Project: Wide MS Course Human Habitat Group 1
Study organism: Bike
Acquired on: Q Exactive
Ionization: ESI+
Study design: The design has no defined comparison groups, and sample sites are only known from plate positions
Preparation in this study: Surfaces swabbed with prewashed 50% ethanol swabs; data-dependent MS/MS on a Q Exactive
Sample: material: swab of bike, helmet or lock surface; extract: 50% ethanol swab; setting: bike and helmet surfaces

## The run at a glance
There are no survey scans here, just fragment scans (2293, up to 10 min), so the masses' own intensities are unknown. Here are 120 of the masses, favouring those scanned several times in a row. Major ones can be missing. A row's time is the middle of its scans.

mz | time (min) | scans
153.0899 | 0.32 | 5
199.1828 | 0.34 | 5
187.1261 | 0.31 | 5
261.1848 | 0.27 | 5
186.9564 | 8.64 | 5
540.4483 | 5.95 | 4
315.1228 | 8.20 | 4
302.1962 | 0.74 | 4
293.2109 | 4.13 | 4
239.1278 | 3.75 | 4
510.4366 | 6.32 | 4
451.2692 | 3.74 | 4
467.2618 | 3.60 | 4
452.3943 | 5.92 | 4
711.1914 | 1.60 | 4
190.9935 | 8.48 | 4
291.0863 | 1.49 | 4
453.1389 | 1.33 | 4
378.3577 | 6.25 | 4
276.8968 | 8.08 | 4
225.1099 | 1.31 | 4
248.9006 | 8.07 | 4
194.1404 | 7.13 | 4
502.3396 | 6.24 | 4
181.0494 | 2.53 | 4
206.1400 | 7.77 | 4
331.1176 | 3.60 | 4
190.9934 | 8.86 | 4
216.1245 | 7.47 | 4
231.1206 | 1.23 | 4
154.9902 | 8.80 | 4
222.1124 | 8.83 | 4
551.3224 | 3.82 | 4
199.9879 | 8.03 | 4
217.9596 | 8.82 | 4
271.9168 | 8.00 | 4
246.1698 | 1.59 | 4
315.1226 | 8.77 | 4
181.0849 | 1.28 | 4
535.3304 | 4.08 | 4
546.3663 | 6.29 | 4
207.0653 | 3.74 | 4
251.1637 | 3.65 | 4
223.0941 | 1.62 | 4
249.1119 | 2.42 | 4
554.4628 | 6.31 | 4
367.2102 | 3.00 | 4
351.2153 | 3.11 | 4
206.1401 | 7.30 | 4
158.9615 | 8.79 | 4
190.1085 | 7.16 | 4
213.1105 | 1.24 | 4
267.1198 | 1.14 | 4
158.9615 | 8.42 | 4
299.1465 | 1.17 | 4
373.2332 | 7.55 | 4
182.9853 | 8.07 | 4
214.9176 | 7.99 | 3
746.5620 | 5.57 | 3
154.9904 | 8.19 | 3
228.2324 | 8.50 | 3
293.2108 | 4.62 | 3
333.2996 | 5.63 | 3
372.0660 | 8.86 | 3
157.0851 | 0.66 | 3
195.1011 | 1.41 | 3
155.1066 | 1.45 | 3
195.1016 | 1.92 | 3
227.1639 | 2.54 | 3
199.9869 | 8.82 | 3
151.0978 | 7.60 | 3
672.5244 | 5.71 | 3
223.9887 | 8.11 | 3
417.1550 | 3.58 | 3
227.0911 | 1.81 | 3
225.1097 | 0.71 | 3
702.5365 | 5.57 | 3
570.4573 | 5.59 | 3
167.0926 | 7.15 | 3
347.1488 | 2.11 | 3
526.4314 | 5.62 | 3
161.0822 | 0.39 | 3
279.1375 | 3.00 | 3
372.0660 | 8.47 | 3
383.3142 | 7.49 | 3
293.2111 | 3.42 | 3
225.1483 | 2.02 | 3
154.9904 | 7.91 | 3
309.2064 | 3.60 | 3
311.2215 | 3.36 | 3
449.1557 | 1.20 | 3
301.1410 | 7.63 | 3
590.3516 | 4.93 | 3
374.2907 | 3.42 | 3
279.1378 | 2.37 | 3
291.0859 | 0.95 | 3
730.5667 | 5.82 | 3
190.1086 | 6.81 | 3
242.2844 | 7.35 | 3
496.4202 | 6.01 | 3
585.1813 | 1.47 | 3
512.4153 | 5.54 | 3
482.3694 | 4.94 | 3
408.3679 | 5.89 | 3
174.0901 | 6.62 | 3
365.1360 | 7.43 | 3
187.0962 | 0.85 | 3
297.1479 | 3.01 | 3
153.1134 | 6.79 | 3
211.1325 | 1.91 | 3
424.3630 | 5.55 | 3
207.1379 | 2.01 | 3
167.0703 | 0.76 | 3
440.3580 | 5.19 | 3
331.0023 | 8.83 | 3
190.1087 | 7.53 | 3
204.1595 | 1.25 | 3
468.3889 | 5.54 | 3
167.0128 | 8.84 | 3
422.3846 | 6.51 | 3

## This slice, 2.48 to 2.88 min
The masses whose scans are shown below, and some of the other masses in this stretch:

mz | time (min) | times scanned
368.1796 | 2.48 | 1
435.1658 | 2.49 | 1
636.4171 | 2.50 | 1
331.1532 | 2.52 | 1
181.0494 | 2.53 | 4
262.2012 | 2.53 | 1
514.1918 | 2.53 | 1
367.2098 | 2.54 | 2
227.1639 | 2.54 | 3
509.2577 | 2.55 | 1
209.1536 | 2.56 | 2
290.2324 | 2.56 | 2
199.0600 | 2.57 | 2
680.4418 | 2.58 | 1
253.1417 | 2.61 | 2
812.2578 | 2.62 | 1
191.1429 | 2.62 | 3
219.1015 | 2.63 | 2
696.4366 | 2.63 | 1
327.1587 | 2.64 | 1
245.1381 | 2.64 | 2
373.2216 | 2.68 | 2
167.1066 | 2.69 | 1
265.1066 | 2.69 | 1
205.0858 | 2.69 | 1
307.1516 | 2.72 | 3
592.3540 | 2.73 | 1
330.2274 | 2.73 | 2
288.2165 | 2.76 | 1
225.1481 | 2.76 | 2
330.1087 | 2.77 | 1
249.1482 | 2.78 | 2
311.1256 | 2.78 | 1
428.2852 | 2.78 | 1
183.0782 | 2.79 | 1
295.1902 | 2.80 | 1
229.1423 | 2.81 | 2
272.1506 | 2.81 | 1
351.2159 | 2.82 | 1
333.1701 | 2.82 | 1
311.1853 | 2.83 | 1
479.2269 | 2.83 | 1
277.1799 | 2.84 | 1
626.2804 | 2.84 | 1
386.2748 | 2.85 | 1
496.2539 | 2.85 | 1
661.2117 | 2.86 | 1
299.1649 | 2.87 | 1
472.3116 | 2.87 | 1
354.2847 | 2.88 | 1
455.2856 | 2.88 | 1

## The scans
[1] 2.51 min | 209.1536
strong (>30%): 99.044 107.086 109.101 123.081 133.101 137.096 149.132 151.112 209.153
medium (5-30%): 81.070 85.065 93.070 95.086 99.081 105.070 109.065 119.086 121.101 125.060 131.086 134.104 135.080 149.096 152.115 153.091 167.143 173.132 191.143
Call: The ion is C13H21O2+.
Fragment ions: 81.070 = C6H9+; 85.065 = C5H9O+; 93.070 = C7H9+; 95.086 = C7H11+; 99.044 = C5H7O2+; 99.081 = C6H11O+; 105.070 = C8H9+; 107.086 = C8H11+; 109.065 = C7H9O+; 109.101 = C8H13+; 119.086 = C9H11+ (loss of C4H10O2); 121.101 = C9H13+ (loss of C4H8O2); 125.060 = C7H9O2+ (loss of C6H12); 131.086 = C10H11+; 133.101 = C10H13+ (loss of C3H8O2); 135.080 = C9H11O+ (loss of C4H10O); 137.096 = C9H13O+ (loss of C4H8O); 149.096 = C10H13O+ (loss of C3H8O); 149.132 = C11H17+ (loss of C2H4O2); 151.112 = C10H15O+ (loss of C3H6O); 153.091 = C9H13O2+ (loss of C4H8); 167.143 = C11H19O+ (loss of C2H2O); 173.132 = C13H17+ (loss of 2 H2O); 191.143 = C13H19O+ (loss of H2O); 209.153 = C13H21O2+ (precursor)

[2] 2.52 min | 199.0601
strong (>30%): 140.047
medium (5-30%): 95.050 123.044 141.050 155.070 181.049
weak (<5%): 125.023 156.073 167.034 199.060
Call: [M+H]+, C9H10O5, O(C)c1cc(C(=O)O)cc(OC)c1O, Syringic acid [level 2]. Belongs to Benzene and substituted derivatives.
Fragment ions: 95.050 = C6H7O+; 123.044 = C7H7O2+ (loss of C2H4O3); 125.023 = C6H5O3+ (loss of C3H6O2); 140.047 = C7H8O3+•; 155.070 = C8H11O3+ (loss of CO2); 167.034 = C8H7O4+ (loss of CH4O); 181.049 = C9H9O4+ (loss of H2O); 199.060 = C9H11O5+ (precursor)

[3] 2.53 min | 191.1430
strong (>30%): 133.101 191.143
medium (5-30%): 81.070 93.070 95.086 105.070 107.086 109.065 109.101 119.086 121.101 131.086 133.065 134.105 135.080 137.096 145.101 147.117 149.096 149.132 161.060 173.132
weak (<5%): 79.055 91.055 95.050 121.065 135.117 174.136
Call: The ion is C13H19O+.
Fragment ions: 81.070 = C6H9+; 91.055 = C7H7+; 93.070 = C7H9+ (loss of C6H10O); 95.050 = C6H7O+ (loss of C7H12); 95.086 = C7H11+ (loss of C6H8O); 105.070 = C8H9+ (loss of C5H10O); 107.086 = C8H11+ (loss of C5H8O); 109.065 = C7H9O+ (loss of C6H10); 109.101 = C8H13+ (loss of C5H6O); 119.086 = C9H11+ (loss of C4H8O); 121.065 = C8H9O+ (loss of C5H10); 121.101 = C9H13+ (loss of C4H6O); 131.086 = C10H11+ (loss of C3H8O); 133.065 = C9H9O+ (loss of C4H10); 133.101 = C10H13+ (loss of C3H6O); 135.080 = C9H11O+ (loss of C4H8); 135.117 = C10H15+ (loss of C3H4O); 137.096 = C9H13O+ (loss of C4H6); 145.101 = C11H13+ (loss of C2H6O); 147.117 = C11H15+ (loss of C2H4O); 149.096 = C10H13O+ (loss of C3H6); 149.132 = C11H17+ (loss of C2H2O); 173.132 = C13H17+ (loss of H2O); 191.143 = C13H19O+ (precursor)

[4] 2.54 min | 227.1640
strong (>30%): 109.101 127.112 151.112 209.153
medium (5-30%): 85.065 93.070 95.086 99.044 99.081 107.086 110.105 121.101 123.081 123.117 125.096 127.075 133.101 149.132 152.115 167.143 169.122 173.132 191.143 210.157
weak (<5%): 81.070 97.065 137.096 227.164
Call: The ion is C13H23O3+.
Fragment ions: 81.070 = C6H9+; 85.065 = C5H9O+; 93.070 = C7H9+; 95.086 = C7H11+; 97.065 = C6H9O+; 99.044 = C5H7O2+; 99.081 = C6H11O+; 107.086 = C8H11+; 109.101 = C8H13+; 121.101 = C9H13+; 123.117 = C9H15+; 125.096 = C8H13O+; 127.075 = C7H11O2+; 127.112 = C8H15O+; 133.101 = C10H13+; 137.096 = C9H13O+ (loss of C4H10O2); 149.132 = C11H17+ (loss of C2H6O3); 151.112 = C10H15O+ (loss of C3H8O2); 167.143 = C11H19O+ (loss of C2H4O2); 169.122 = C10H17O2+ (loss of C3H6O); 173.132 = C13H17+ (loss of 3 H2O); 191.143 = C13H19O+ (loss of 2 H2O); 209.153 = C13H21O2+ (loss of H2O); 227.164 = C13H23O3+ (precursor)

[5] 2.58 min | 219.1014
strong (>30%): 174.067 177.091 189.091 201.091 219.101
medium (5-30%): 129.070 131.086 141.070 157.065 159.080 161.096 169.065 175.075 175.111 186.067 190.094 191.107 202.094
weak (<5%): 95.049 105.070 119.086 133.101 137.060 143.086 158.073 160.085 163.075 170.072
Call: The ion is C13H15O3+. Possibly formed in the source.
Fragment ions: 129.070 = C10H9+ (loss of C3H6O3); 131.086 = C10H11+ (loss of C3H4O3); 141.070 = C11H9+ (loss of C2H6O3); 157.065 = C11H9O+ (loss of C2H6O2); 159.080 = C11H11O+ (loss of C2H4O2); 161.096 = C11H13O+ (loss of C2H2O2); 163.075 = C10H11O2+ (loss of C3H4O); 169.065 = C12H9O+; 174.067 = C11H10O2+•; 175.075 = C11H11O2+ (loss of C2H4O); 175.111 = C12H15O+ (loss of CO2); 177.091 = C11H13O2+ (loss of C2H2O); 189.091 = C12H13O2+ (loss of CH2O); 191.107 = C12H15O2+ (loss of CO); 201.091 = C13H13O2+ (loss of H2O); 219.101 = C13H15O3+ (precursor)

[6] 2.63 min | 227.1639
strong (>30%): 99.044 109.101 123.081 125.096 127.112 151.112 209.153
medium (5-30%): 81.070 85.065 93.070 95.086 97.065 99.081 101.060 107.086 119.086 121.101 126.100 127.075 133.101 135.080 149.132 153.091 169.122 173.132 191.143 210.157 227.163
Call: The ion is C13H23O3+.
Fragment ions: 81.070 = C6H9+; 85.065 = C5H9O+; 93.070 = C7H9+; 95.086 = C7H11+; 97.065 = C6H9O+; 99.044 = C5H7O2+; 99.081 = C6H11O+; 101.060 = C5H9O2+; 107.086 = C8H11+; 109.101 = C8H13+; 119.086 = C9H11+; 121.101 = C9H13+; 125.096 = C8H13O+; 127.075 = C7H11O2+; 127.112 = C8H15O+; 133.101 = C10H13+; 149.132 = C11H17+ (loss of C2H6O3); 151.112 = C10H15O+ (loss of C3H8O2); 153.091 = C9H13O2+ (loss of C4H10O); 169.122 = C10H17O2+ (loss of C3H6O); 173.132 = C13H17+ (loss of 3 H2O); 191.143 = C13H19O+ (loss of 2 H2O); 209.153 = C13H21O2+ (loss of H2O); 227.163 = C13H23O3+ (precursor)

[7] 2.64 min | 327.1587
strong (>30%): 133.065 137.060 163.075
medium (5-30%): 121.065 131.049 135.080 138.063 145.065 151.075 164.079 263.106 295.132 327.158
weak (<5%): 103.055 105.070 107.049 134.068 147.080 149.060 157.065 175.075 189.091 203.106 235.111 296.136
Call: The ion is C20H23O4+.
Fragment ions: 103.055 = C8H7+; 121.065 = C8H9O+; 131.049 = C9H7O+; 133.065 = C9H9O+; 135.080 = C9H11O+; 137.060 = C8H9O2+; 145.065 = C10H9O+; 151.075 = C9H11O2+; 163.075 = C10H11O2+; 263.106 = C18H15O2+; 295.132 = C19H19O3+ (loss of CH4O); 327.158 = C20H23O4+ (precursor)

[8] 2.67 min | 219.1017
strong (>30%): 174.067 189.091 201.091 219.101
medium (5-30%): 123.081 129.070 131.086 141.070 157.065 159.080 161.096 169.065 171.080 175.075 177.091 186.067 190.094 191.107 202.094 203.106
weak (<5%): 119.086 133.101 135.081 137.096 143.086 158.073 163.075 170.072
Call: The ion is C13H15O3+.
Fragment ions: 119.086 = C9H11+; 129.070 = C10H9+ (loss of C3H6O3); 131.086 = C10H11+ (loss of C3H4O3); 133.101 = C10H13+ (loss of C3H2O3); 135.081 = C9H11O+ (loss of C4H4O2); 137.096 = C9H13O+ (loss of C4H2O2); 141.070 = C11H9+ (loss of C2H6O3); 143.086 = C11H11+ (loss of C2H4O3); 157.065 = C11H9O+ (loss of C2H6O2); 159.080 = C11H11O+ (loss of C2H4O2); 161.096 = C11H13O+ (loss of C2H2O2); 163.075 = C10H11O2+ (loss of C3H4O); 169.065 = C12H9O+; 171.080 = C12H11O+ (loss of CH4O2); 174.067 = C11H10O2+•; 175.075 = C11H11O2+ (loss of C2H4O); 177.091 = C11H13O2+ (loss of C2H2O); 189.091 = C12H13O2+ (loss of CH2O); 191.107 = C12H15O2+ (loss of CO); 201.091 = C13H13O2+ (loss of H2O); 219.101 = C13H15O3+ (precursor)

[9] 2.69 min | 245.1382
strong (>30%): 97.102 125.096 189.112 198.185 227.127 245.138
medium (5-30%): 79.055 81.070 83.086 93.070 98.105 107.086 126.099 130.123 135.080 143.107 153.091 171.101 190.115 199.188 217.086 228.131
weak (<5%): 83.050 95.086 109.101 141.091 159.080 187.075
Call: The ion is C12H21O5+.
Fragment ions: 79.055 = C6H7+; 81.070 = C6H9+; 83.086 = C6H11+; 93.070 = C7H9+; 97.102 = C7H13+; 107.086 = C8H11+; 109.101 = C8H13+; 125.096 = C8H13O+; 135.080 = C9H11O+; 141.091 = C8H13O2+; 143.107 = C8H15O2+; 153.091 = C9H13O2+ (loss of C3H8O3); 171.101 = C9H15O3+ (loss of C3H6O2); 189.112 = C9H17O4+ (loss of C3H4O); 227.127 = C12H19O4+ (loss of H2O); 245.138 = C12H21O5+ (precursor)

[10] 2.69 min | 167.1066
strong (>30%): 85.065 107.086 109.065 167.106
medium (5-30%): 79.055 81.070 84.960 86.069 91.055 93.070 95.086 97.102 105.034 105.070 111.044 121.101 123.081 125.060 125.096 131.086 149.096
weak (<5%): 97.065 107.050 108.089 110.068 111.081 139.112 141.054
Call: The ion is C10H15O2+.
Fragment ions: 79.055 = C6H7+ (loss of C4H8O2); 81.070 = C6H9+ (loss of C4H6O2); 85.065 = C5H9O+ (loss of C5H6O); 91.055 = C7H7+ (loss of C3H8O2); 93.070 = C7H9+ (loss of C3H6O2); 95.086 = C7H11+ (loss of C3H4O2); 97.065 = C6H9O+ (loss of C4H6O); 97.102 = C7H13+ (loss of C3H2O2); 105.034 = C7H5O+; 105.070 = C8H9+ (loss of C2H6O2); 107.050 = C7H7O+ (loss of C3H8O); 107.086 = C8H11+ (loss of C2H4O2); 109.065 = C7H9O+ (loss of C3H6O); 111.044 = C6H7O2+ (loss of C4H8); 111.081 = C7H11O+ (loss of C3H4O); 121.101 = C9H13+ (loss of CH2O2); 125.060 = C7H9O2+ (loss of C3H6); 125.096 = C8H13O+ (loss of C2H2O); 131.086 = C10H11+ (loss of 2 H2O); 149.096 = C10H13O+ (loss of H2O); 167.106 = C10H15O2+ (precursor)

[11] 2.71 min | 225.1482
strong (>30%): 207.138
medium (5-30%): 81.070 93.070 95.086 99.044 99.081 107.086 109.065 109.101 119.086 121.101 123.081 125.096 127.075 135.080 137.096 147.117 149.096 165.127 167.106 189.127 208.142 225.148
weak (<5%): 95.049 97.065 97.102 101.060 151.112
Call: The ion is C13H21O3+.
Fragment ions: 81.070 = C6H9+; 93.070 = C7H9+; 95.049 = C6H7O+; 95.086 = C7H11+; 97.065 = C6H9O+; 97.102 = C7H13+; 99.044 = C5H7O2+; 99.081 = C6H11O+; 101.060 = C5H9O2+; 107.086 = C8H11+; 109.065 = C7H9O+; 109.101 = C8H13+; 119.086 = C9H11+; 121.101 = C9H13+; 125.096 = C8H13O+; 127.075 = C7H11O2+ (loss of C6H10O); 135.080 = C9H11O+ (loss of C4H10O2); 137.096 = C9H13O+ (loss of C4H8O2); 147.117 = C11H15+ (loss of C2H6O3); 149.096 = C10H13O+ (loss of C3H8O2); 151.112 = C10H15O+ (loss of C3H6O2); 165.127 = C11H17O+ (loss of C2H4O2); 167.106 = C10H15O2+ (loss of C3H6O); 189.127 = C13H17O+ (loss of 2 H2O); 207.138 = C13H19O2+ (loss of H2O); 225.148 = C13H21O3+ (precursor)

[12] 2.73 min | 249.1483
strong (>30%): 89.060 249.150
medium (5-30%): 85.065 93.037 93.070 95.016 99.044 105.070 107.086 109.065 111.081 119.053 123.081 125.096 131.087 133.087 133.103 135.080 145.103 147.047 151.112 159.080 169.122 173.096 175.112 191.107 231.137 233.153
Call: Likely formula C15H20O3 ([M+H]+, ion C15H21O3+).
Fragment ions: 85.065 = C5H9O+; 93.070 = C7H9+; 99.044 = C5H7O2+; 105.070 = C8H9+; 107.086 = C8H11+; 109.065 = C7H9O+; 111.081 = C7H11O+; 125.096 = C8H13O+; 135.080 = C9H11O+; 151.112 = C10H15O+ (loss of C5H6O2); 159.080 = C11H11O+ (loss of C4H10O2); 169.122 = C10H17O2+ (loss of C5H4O); 173.096 = C12H13O+ (loss of C3H8O2); 175.112 = C12H15O+ (loss of C3H6O2); 191.107 = C12H15O2+ (loss of C3H6O); 231.137 = C15H19O2+ (loss of H2O); 249.150 = C15H21O3+ (precursor)

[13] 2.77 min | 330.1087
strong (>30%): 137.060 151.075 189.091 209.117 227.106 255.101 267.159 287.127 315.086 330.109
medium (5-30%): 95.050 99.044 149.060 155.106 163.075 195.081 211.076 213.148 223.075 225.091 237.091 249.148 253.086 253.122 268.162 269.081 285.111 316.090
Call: Likely calcium adduct ion: CaC12H22N2O6+.

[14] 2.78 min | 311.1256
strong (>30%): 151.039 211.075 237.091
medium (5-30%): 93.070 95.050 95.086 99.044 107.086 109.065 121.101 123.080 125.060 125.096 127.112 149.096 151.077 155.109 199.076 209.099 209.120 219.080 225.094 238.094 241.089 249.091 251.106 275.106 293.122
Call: Neutral losses: 2 H2O to 275.106. Low-mass fragments fit 149.096 C10H13O+, 127.112 C8H15O+, 125.096 C8H13O+, 125.060 C7H9O2+, 121.101 C9H13+, 109.065 C7H9O+, 107.086 C8H11+, 99.044 C5H7O2+, 95.086 C7H11+, 95.050 C6H7O+, 93.070 C7H9+. Formula: undetermined. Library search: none.

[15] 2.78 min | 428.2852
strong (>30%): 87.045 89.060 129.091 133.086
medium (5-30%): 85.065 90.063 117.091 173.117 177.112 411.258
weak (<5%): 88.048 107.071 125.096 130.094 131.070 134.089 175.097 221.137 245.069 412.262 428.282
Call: [M+NH4]+ of C19H38O9; best candidate, uncertain: C=CCOCCOCCOCCOCCOCCOCCOCCOCCO. Likely class: Organooxygen compounds.
Candidates for C19H38O9 [M+NH4]+, with the chance of each: 61% C=CCOCCOCCOCCOCCOCCOCCOCCOCCO; 5% C=C(C)OCCOCCOCCOCCOCCOCCOCCOCCO; 34% not listed
Fragment ions: 85.065 = C5H9O+; 87.045 = C4H7O2+; 89.060 = C4H9O2+; 117.091 = C6H13O2+; 129.091 = C7H13O2+; 133.086 = C6H13O3+; 173.117 = C9H17O3+; 177.112 = C8H17O4+; 411.258 = C19H39O9+ (loss of NH3); 428.282 = C19H42NO9+ (precursor)

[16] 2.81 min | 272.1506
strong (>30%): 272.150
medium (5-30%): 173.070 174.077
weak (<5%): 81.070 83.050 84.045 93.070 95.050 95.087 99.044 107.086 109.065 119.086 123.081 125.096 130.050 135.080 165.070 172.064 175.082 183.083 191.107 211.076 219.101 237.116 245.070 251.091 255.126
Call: [M+H]+ of C14H17N5O; best candidate, uncertain: 1,N6-4-Oxo-(2E)-nonenal-adenine, CCCCCC(=O)Cc1cnc2c3[nH]cnc3ncn12.
Candidates for C14H17N5O [M+H]+, with the chance of each: 68% 1,N6-4-Oxo-(2E)-nonenal-adenine, CCCCCC(=O)Cc1cnc2c3[nH]cnc3ncn12; 32% not listed
Fragment ions: 81.070 = C6H9+; 83.050 = C5H7O+; 84.045 = C4H6NO+; 93.070 = C7H9+; 95.050 = C6H7O+; 107.086 = C8H11+; 109.065 = C7H9O+; 119.086 = C9H11+; 125.096 = C8H13O+; 135.080 = C9H11O+; 173.070 = C8H7N5+•; 174.077 = C8H8N5+ (loss of C6H10O); 272.150 = C14H18N5O+ (precursor)

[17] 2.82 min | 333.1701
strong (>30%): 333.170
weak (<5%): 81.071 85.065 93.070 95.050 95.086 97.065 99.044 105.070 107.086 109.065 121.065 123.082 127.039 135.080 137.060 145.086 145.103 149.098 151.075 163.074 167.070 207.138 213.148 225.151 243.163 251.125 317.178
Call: Low-mass fragments fit 145.086 C7H13O3+, 135.080 C9H11O+, 127.039 C6H7O3+, 121.065 C8H9O+, 109.065 C7H9O+, 107.086 C8H11+, 105.070 C8H9+, 99.044 C5H7O2+, 97.065 C6H9O+, 95.086 C7H11+, 95.050 C6H7O+, 93.070 C7H9+, 85.065 C5H9O+. Candidate ion formulas, none certain: C19H25O5+, score 0.29. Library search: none.

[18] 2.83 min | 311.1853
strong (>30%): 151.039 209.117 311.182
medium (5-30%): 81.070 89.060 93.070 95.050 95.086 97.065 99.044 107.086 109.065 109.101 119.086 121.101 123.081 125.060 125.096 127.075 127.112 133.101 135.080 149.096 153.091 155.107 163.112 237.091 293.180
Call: Candidate ion formulas, none certain: C17H27O5+, score 0.79. If C17H27O5+: peaks explained: 209.117 C12H17O3+, 163.112 C11H15O+, 155.107 C9H15O2+, 153.091 C9H13O2+, 151.039 C8H7O3+, 149.096 C10H13O+, 135.080 C9H11O+, 133.101 C10H13+, 127.112 C8H15O+, 127.075 C7H11O2+, 125.096 C8H13O+, 125.060 C7H9O2+, 121.101 C9H13+, 119.086 C9H11+, 109.101 C8H13+, 109.065 C7H9O+, 107.086 C8H11+, 99.044 C5H7O2+, 97.065 C6H9O+, 95.086 C7H11+, 95.050 C6H7O+, 93.070 C7H9+, 81.070 C6H9+. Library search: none. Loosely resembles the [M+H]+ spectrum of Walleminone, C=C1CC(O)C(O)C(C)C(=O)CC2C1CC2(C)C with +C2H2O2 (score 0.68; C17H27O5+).

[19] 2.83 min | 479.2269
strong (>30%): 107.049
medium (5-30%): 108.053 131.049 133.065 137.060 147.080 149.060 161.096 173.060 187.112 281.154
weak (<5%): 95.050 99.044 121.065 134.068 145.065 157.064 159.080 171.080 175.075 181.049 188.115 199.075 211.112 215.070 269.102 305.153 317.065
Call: Tentatively OCC1OC(OC(CCc2ccc(O)cc2)CC(O)CCc2ccc(O)cc2)C(O)C(O)C1O or a related isomer (C25H34O9, [M+H]+).
Candidates for C25H34O9 [M+H]+, with the chance of each: 19% OCC1OC(OC(CCc2ccc(O)cc2)CC(O)CCc2ccc(O)cc2)C(O)C(O)C1O; 81% not listed
Fragment ions: 107.049 = C7H7O+; 121.065 = C8H9O+; 131.049 = C9H7O+; 133.065 = C9H9O+; 137.060 = C8H9O2+; 145.065 = C10H9O+; 147.080 = C10H11O+; 149.060 = C9H9O2+; 157.064 = C11H9O+; 161.096 = C11H13O+; 173.060 = C11H9O2+; 187.112 = C13H15O+; 281.154 = C19H21O2+

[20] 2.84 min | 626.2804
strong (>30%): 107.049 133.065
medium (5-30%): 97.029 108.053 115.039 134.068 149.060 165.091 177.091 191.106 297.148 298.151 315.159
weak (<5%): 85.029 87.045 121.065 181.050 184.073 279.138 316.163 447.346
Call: Likely formula C30H40O13 ([M+NH4]+, ion C30H44NO13+). Likely class: Diarylheptanoids.
Candidates for C30H40O13 [M+NH4]+, with the chance of each: 5% O=C(CCc1ccc(O)cc1)CC(CCc1ccc(O)cc1)OC1OC(CO)C(O)C(O)C1OC1OCC(O)(CO)C1O; 4% O=C(CCc1ccc(O)cc1)CC(CCc1ccc(O)cc1)OC1OC(COC2OC(CO)C(O)C2O)C(O)C(O)C1O; 4% O=C(CCc1ccc(O)cc1)CC(CCc1ccc(O)cc1)OC1OC(COC2OCC(O)(CO)C2O)C(O)C(O)C1O; 3% O=C(CCc1ccc(O)cc1)CC(CCc1ccc(O)cc1)OC1OCC(O)C(OC2OC(CO)C(O)C(O)C2O)C1O; 84% not listed
Fragment ions: 87.045 = C4H7O2+; 97.029 = C5H5O2+; 107.049 = C7H7O+; 115.039 = C5H7O3+; 133.065 = C9H9O+; 149.060 = C9H9O2+; 165.091 = C10H13O2+; 177.091 = C11H13O2+; 191.106 = C12H15O2+; 297.148 = C19H21O3+; 315.159 = C19H23O4+

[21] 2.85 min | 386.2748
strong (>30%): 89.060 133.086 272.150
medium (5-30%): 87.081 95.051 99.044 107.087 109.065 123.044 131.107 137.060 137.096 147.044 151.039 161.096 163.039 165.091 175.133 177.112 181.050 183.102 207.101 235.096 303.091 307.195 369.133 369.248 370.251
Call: Likely formula C17H36O8 ([M+NH4]+, ion C17H40NO8+). Likely class: Organooxygen compounds.
Candidates for C17H36O8 [M+NH4]+, with the chance of each: 31% CCCOCCOCCOCCOCCOCCOCCOCCO; 16% CC(C)OCCOCCOCCOCCOCCOCCOCCO; 53% not listed
Fragment ions: 87.081 = C5H11O+; 89.060 = C4H9O2+; 99.044 = C5H7O2+; 109.065 = C7H9O+; 123.044 = C7H7O2+; 131.107 = C7H15O2+; 133.086 = C6H13O3+; 137.060 = C8H9O2+; 137.096 = C9H13O+; 147.044 = C9H7O2+; 151.039 = C8H7O3+; 161.096 = C11H13O+; 165.091 = C10H13O2+; 175.133 = C9H19O3+; 177.112 = C8H17O4+; 183.102 = C10H15O3+; 207.101 = C12H15O3+; 369.248 = C17H37O8+ (loss of NH3)

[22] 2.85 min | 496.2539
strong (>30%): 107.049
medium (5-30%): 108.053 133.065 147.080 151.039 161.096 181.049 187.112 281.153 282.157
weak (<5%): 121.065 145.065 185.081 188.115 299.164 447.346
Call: Comes out with scan 19, and the two masses fit one molecule, C25H34O9, as [M+H]+ there and [M+NH4]+ here. Tentatively OCC1OC(OC(CCc2ccc(O)cc2)CC(O)CCc2ccc(O)cc2)C(O)C(O)C1O or a related isomer (C25H34O9, [M+NH4]+).
Fragment ions: 107.049 = C7H7O+; 133.065 = C9H9O+; 147.080 = C10H11O+; 151.039 = C8H7O3+; 161.096 = C11H13O+; 181.049 = C9H9O4+; 187.112 = C13H15O+

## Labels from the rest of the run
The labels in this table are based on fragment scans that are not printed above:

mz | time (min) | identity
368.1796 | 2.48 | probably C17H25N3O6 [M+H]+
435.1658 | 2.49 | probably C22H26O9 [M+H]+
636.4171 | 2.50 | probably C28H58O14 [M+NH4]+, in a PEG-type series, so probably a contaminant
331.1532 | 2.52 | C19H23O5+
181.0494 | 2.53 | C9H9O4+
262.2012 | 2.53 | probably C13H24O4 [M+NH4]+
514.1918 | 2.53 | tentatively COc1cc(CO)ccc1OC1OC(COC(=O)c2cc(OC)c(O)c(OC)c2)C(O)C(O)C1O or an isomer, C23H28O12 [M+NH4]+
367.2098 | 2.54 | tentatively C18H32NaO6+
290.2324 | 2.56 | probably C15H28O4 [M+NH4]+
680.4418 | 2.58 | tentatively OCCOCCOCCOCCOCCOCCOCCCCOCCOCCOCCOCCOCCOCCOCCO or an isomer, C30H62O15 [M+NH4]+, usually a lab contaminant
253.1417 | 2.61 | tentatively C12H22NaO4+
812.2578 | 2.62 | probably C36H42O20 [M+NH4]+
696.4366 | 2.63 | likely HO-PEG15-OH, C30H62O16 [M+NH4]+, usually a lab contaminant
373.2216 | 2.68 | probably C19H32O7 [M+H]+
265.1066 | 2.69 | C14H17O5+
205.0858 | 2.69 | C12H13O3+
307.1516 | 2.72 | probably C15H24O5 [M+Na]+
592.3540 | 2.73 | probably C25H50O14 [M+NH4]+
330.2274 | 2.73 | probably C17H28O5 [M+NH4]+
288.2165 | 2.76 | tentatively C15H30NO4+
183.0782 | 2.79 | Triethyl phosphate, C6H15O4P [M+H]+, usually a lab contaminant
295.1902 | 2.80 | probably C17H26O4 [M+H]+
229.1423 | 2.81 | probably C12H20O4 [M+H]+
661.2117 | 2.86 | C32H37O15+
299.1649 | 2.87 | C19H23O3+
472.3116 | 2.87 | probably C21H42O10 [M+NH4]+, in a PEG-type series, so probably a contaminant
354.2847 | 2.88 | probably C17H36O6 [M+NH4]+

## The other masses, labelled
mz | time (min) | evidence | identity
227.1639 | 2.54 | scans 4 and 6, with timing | probably [M+H-H2O]+ of the molecule that gives 262.2012 (C13H24O4)
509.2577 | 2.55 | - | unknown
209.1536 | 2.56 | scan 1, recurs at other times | C13H21O2+ (perhaps background, or a peak's tail)
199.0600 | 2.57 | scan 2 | putatively Syringic acid, C9H10O5 [M+H]+
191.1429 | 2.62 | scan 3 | C13H19O+
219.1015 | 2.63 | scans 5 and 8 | C13H15O3+
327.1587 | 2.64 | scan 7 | C20H23O4+
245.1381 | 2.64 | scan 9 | C12H21O5+
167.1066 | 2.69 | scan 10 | C10H15O2+
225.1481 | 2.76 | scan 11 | C13H21O3+
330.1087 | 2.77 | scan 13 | probably a calcium adduct ion
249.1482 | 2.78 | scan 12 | probably C15H20O3 [M+H]+
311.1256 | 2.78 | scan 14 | unknown
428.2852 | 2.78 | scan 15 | tentatively C=CCOCCOCCOCCOCCOCCOCCOCCOCCO, C19H38O9 [M+NH4]+, usually a lab contaminant
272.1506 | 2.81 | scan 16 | tentatively 1,N6-4-Oxo-(2E)-nonenal-adenine, C14H17N5O [M+H]+
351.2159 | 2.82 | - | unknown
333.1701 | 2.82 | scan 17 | unknown
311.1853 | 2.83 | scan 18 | unknown
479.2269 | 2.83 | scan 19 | tentatively OCC1OC(OC(CCc2ccc(O)cc2)CC(O)CCc2ccc(O)cc2)C(O)C(O)C1O or an isomer, C25H34O9 [M+H]+
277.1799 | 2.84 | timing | probably [M+H-H2O]+ of the molecule that gives 295.1902 (C17H26O4)
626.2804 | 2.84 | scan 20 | probably C30H40O13 [M+NH4]+
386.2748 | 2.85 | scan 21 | probably C17H36O8 [M+NH4]+
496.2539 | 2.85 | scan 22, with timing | probably [M+NH4]+ of the molecule that gives 479.2269 (C25H34O9)
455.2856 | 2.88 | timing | probably [M+H]+ of the molecule that gives 472.3116 (C21H42O10), in a PEG-type series, so probably a contaminant

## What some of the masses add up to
- At 2.53 min, 2 masses probably come from one molecule, C13H24O4: 262.2012 [M+NH4]+ and 227.1639 [M+H-H2O]+.
- At 2.80 min, 2 masses probably come from one molecule, C17H26O4: 295.1902 [M+H]+ and 277.1799 [M+H-H2O]+.
- At 2.83 min, 2 masses probably come from one molecule, tentatively OCC1OC(OC(CCc2ccc(O)cc2)CC(O)CCc2ccc(O)cc2)C(O)C(O)C1O or an isomer (C25H34O9): 479.2269 [M+H]+ and 496.2539 [M+NH4]+.
- At 2.87 min, 2 masses probably come from one molecule, C21H42O10, in a PEG-type series, so probably a contaminant: 472.3116 [M+NH4]+ and 455.2856 [M+H]+.